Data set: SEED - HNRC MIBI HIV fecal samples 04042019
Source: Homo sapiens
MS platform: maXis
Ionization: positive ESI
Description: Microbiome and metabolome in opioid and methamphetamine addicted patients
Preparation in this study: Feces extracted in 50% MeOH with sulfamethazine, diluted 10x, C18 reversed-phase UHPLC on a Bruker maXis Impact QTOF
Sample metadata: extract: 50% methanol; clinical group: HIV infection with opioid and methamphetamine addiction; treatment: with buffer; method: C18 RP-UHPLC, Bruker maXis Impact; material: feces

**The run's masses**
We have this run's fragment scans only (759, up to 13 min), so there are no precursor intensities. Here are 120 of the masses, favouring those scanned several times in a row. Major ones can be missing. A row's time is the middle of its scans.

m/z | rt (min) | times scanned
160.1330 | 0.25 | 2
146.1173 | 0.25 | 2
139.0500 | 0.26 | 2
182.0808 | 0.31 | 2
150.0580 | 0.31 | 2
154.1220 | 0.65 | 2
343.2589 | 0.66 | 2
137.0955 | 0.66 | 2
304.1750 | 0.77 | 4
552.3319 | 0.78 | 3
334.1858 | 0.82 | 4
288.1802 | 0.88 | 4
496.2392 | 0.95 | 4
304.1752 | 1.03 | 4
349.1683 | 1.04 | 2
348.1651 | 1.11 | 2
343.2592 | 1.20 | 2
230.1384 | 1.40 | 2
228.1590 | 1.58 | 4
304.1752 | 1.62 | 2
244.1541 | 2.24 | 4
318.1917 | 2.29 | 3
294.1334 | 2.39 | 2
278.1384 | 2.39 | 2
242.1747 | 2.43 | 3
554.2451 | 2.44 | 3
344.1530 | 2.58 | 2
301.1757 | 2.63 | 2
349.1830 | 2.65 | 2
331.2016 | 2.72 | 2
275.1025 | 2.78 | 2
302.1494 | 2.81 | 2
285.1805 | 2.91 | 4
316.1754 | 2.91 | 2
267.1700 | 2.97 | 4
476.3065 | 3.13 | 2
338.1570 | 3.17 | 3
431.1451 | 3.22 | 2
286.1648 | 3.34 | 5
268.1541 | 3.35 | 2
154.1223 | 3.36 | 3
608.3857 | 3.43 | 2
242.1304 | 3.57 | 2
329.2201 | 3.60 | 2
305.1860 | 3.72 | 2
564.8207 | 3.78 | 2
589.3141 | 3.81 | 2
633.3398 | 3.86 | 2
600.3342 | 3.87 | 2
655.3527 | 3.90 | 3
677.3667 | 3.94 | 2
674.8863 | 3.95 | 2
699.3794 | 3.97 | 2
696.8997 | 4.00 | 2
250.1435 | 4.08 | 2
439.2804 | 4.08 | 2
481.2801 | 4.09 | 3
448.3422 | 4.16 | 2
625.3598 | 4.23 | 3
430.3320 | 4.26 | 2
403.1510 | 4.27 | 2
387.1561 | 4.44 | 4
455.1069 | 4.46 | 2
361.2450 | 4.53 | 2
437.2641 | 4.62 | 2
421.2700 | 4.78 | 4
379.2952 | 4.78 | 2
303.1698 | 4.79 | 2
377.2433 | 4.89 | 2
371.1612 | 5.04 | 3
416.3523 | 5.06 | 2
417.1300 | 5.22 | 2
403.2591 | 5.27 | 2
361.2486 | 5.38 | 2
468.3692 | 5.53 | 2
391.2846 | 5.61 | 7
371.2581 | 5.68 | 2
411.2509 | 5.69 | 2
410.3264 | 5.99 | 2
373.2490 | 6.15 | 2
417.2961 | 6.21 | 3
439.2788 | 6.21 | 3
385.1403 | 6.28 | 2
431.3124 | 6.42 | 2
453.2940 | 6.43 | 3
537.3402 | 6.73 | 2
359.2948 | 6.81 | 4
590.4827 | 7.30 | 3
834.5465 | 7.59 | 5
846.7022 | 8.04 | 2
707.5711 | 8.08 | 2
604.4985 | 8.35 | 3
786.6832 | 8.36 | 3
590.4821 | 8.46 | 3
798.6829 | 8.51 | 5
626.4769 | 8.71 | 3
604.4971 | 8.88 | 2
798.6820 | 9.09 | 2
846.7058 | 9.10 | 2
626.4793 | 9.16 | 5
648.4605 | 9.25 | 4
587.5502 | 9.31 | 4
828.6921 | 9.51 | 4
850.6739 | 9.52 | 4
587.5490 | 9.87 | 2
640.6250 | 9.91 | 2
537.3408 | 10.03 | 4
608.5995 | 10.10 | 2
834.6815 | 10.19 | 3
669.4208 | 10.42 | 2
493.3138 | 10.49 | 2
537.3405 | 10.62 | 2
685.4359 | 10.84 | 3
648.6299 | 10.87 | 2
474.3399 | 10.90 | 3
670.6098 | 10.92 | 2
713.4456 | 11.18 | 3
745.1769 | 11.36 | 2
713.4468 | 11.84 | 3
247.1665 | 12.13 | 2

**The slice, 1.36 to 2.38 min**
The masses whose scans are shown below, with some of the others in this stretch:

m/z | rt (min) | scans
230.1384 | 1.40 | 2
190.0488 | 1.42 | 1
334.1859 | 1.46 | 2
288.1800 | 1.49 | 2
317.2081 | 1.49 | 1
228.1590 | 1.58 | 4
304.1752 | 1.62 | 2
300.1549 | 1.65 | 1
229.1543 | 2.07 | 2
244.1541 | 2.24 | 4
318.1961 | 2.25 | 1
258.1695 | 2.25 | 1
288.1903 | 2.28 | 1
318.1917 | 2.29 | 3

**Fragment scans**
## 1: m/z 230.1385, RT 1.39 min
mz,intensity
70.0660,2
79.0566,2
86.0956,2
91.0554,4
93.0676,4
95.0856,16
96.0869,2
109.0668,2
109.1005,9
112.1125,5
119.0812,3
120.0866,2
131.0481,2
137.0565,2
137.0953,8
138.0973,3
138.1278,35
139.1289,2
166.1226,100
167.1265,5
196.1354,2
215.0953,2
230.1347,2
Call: Peaks explained: 166.1226 C10H16NO+, 138.1278 C9H16N+, 95.0856 C7H11+. Likely formula C11H19NO4 ([M+H]+, ion C11H20NO4+). Class: Carboxylic acids and derivatives.
Ranked candidates for C11H19NO4 [M+H]+:
  O=C(O)CNCC1(CC(=O)O)CCCCC1 (in silico): 17%
  not listed: 83%

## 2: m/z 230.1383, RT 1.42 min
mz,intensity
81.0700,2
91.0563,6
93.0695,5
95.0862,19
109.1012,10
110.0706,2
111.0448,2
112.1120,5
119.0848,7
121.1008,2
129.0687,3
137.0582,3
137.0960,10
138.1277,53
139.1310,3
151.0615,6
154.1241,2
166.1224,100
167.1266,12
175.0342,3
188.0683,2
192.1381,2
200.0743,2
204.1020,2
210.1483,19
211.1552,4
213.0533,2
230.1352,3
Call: Fragment formulas: 166.1224 C10H16NO+, 138.1277 C9H16N+, 137.0960 C9H13O+, 119.0848 C9H11+, 109.1012 C8H13+, 95.0862 C7H11+. Likely formula C11H19NO4 ([M+H]+, ion C11H20NO4+). Class: Carboxylic acids and derivatives.
Ranked candidates for C11H19NO4 [M+H]+:
  O=C(O)CNCC1(CC(=O)O)CCCCC1 (in silico): 17%
  not listed: 83%

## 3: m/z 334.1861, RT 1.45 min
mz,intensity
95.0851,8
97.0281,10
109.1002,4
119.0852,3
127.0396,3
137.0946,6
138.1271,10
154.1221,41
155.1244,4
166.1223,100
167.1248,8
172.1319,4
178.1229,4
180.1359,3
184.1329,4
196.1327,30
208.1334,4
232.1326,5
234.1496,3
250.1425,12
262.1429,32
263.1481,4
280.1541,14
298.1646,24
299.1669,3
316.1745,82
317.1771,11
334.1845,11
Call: Likely formula C15H27NO7 ([M+H]+, ion C15H28NO7+).

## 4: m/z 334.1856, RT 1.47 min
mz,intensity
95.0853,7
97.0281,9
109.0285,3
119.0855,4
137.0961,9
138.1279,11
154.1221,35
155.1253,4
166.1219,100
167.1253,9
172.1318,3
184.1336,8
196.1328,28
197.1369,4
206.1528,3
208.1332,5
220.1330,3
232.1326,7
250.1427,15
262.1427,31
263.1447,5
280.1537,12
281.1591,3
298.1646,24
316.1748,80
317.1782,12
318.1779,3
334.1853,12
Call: Likely formula C15H27NO7 ([M+H]+, ion C15H28NO7+).

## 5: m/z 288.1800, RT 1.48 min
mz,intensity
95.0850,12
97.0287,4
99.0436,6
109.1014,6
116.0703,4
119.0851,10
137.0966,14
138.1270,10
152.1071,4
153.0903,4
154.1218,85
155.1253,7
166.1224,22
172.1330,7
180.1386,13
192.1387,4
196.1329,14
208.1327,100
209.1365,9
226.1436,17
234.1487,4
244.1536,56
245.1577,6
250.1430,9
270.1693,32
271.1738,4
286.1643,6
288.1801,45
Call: Assigned ions: 244.1536 C12H22NO4+, 208.1327 C12H18NO2+, 154.1218 C9H16NO+. Likely formula C14H25NO5 ([M+H]+, ion C14H26NO5+).

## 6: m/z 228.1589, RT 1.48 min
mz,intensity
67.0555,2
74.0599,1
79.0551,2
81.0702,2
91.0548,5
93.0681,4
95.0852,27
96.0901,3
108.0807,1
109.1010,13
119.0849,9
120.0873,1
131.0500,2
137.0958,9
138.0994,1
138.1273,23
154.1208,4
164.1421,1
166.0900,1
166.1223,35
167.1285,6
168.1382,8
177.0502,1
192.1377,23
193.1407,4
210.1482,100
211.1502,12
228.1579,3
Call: Likely formula C12H21NO3 ([M+H]+, ion C12H22NO3+).

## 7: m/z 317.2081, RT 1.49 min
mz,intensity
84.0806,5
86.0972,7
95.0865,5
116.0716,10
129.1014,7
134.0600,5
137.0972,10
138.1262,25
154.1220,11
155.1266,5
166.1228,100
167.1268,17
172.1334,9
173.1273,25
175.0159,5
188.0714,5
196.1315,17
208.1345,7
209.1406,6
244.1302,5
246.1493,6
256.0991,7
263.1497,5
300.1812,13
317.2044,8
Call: Precursor loses NH3 to 300.1812. Fragments with one fitting formula: 172.1334 C9H18NO2+, 166.1228 C10H16NO+, 84.0806 C5H10N+. Candidate ion formulas, none certain: C15H29N2O5+ 0.51. Top candidate: [M+H]+ of C15H28N2O5. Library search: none.

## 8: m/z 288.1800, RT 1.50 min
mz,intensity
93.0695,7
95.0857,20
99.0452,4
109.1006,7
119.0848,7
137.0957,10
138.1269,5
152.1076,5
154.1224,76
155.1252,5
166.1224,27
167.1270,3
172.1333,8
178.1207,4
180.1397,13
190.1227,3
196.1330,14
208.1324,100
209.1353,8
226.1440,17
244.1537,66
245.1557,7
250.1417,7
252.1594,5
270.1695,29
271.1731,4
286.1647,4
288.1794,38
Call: Likely formula C14H25NO5 ([M+H]+, ion C14H26NO5+).

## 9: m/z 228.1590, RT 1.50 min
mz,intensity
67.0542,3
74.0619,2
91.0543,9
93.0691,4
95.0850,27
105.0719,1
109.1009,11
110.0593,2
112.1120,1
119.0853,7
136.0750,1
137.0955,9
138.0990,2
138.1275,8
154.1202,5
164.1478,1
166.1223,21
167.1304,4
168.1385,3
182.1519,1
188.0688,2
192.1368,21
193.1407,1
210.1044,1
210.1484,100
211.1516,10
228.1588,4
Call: Likely formula C12H21NO3 ([M+H]+, ion C12H22NO3+).

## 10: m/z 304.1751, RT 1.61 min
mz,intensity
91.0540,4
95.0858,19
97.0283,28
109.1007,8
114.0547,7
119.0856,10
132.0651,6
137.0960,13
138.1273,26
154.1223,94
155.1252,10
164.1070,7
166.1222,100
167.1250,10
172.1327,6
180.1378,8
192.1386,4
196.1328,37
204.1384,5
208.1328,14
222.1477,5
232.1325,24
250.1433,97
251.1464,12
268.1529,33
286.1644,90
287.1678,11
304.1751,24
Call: Likely formula C14H25NO6 ([M+H]+, ion C14H26NO6+).
Ranked candidates for C14H25NO6 [M+H]+:
  O=C(O)CC1(CNCC2(O)OCC(O)C2O)CCCCC1 (in silico): 14%
  CC(C)CC1CC(=O)N(CC2(O)OCC(O)C(O)C2O)C1: 3%
  not listed: 83%

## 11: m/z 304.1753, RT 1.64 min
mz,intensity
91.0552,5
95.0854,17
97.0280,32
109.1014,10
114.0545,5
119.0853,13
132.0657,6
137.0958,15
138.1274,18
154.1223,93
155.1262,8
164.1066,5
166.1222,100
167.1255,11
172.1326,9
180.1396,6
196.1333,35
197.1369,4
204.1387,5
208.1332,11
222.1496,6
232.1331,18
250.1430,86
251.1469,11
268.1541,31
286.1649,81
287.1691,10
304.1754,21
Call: Assigned ions: 250.1430 C14H20NO3+, 166.1222 C10H16NO+, 154.1223 C9H16NO+. Likely formula C14H25NO6 ([M+H]+, ion C14H26NO6+).
Ranked candidates for C14H25NO6 [M+H]+:
  O=C(O)CC1(CNCC2(O)OCC(O)C2O)CCCCC1 (in silico): 14%
  CC(C)CC1CC(=O)N(CC2(O)OCC(O)C(O)C2O)C1: 3%
  not listed: 83%

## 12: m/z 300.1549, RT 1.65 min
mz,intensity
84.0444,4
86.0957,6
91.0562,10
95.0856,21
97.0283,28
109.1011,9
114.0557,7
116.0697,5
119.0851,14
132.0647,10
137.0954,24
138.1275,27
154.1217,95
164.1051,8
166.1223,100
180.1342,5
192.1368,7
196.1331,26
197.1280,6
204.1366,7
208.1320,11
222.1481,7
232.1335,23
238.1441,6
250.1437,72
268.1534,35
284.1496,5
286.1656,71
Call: Fragments with one fitting formula: 138.1275 C9H16N+, 132.0647 C5H10NO3+, 119.0851 C9H11+, 97.0283 C5H5O2+, 95.0856 C7H11+. Formula: undetermined. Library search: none.

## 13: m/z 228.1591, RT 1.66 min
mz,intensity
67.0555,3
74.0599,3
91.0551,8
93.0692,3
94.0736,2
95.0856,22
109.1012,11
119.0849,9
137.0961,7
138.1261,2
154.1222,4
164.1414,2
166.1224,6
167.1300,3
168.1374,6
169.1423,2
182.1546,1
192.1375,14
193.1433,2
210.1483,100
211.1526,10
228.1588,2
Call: Likely formula C12H21NO3 ([M+H]+, ion C12H22NO3+).

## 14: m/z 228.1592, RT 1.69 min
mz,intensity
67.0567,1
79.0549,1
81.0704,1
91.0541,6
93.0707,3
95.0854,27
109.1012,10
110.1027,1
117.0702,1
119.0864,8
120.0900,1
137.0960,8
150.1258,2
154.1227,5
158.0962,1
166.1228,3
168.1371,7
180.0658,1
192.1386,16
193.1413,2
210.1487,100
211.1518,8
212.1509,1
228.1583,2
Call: Fragments: 210.1487 C12H20NO2+, 192.1386 C12H18NO+, 168.1371 C10H18NO+, 137.0960 C9H13O+, 109.1012 C8H13+, 95.0854 C7H11+. Likely formula C12H21NO3 ([M+H]+, ion C12H22NO3+).

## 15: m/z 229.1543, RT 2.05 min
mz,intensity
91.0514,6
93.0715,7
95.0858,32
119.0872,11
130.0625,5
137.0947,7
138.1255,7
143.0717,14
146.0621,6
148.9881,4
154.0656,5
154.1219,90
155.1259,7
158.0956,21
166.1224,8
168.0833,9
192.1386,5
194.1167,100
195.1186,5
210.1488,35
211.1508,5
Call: Precursor loses H2O + NH3 to 194.1167, C2H5NO2 to 154.1219. Ion formula probably C11H21N2O3+. The call may need more than this one scan.
Ranked candidates for C11H20N2O3 [M+H]+:
  2-[1-[[(2-aminoacetyl)amino]methyl]cyclohexyl]acetic acid, NCC(=O)NCC1(CC(=O)O)CCCCC1: 20%
  not listed: 80%

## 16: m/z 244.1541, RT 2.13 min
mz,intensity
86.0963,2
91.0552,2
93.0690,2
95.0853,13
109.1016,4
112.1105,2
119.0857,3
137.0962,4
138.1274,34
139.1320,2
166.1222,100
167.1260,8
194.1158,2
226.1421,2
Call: Fragment formulas: 166.1222 C10H16NO+, 138.1274 C9H16N+. The ion is C12H22NO4+. Class: Carboxylic acids and derivatives.

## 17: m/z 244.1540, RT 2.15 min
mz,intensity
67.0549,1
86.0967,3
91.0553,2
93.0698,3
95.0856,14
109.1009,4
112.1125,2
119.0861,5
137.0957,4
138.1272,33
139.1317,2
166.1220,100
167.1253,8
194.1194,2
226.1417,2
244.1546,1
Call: The ion is C12H22NO4+. Class: Carboxylic acids and derivatives.

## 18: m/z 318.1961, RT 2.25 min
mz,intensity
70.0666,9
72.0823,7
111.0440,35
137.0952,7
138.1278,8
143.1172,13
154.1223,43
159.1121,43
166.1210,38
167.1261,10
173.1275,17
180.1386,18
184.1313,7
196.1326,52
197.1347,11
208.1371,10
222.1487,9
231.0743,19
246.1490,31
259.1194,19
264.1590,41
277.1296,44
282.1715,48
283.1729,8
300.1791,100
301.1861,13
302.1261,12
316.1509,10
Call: Fragments with one fitting formula: 138.1278 C9H16N+, 111.0440 C6H7O2+. Formula: undetermined. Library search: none.

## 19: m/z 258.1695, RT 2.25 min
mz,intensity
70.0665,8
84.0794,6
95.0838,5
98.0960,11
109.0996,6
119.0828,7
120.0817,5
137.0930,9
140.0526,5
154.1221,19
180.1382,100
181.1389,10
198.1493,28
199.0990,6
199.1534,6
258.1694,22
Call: Precursor loses C2H4O2 to 198.1493. Candidate ion formulas, none certain: C13H24NO4+ 0.56. Under C13H24NO4+: assigned product ions: 198.1493 C11H20NO2+, 180.1382 C11H18NO+, 154.1221 C9H16NO+, 98.0960 C6H12N+. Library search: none.

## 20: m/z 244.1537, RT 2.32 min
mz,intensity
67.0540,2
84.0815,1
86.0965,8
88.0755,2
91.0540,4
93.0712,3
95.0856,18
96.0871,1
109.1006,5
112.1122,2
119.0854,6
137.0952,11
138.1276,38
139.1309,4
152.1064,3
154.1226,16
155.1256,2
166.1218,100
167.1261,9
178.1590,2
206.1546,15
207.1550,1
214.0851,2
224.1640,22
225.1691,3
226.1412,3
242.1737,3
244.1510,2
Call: Assigned ions: 166.1218 C10H16NO+, 138.1276 C9H16N+, 95.0856 C7H11+. The ion is C12H22NO4+. Class: Carboxylic acids and derivatives.

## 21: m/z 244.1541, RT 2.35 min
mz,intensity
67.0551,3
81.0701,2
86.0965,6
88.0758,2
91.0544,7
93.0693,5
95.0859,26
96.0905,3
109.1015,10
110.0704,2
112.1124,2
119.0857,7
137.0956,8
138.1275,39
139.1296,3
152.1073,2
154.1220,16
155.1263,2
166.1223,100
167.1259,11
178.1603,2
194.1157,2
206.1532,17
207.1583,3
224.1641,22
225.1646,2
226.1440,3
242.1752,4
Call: The ion is C12H22NO4+. Class: Carboxylic acids and derivatives.

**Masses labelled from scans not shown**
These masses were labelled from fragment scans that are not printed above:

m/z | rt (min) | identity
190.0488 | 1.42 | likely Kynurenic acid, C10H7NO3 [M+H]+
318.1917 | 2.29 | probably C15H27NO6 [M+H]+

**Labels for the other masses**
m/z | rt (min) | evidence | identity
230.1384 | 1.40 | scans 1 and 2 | probably C11H19NO4 [M+H]+
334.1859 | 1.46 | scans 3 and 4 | probably C15H27NO7 [M+H]+
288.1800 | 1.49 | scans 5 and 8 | probably C14H25NO5 [M+H]+
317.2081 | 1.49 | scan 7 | unknown
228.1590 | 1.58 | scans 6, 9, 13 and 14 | probably C12H21NO3 [M+H]+
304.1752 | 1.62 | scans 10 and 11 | probably C14H25NO6 [M+H]+
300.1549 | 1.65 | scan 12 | unknown
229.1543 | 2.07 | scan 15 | tentatively C11H21N2O3+
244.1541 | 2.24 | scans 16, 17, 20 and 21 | C12H22NO4+
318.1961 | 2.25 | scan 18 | unknown
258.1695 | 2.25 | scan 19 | unknown
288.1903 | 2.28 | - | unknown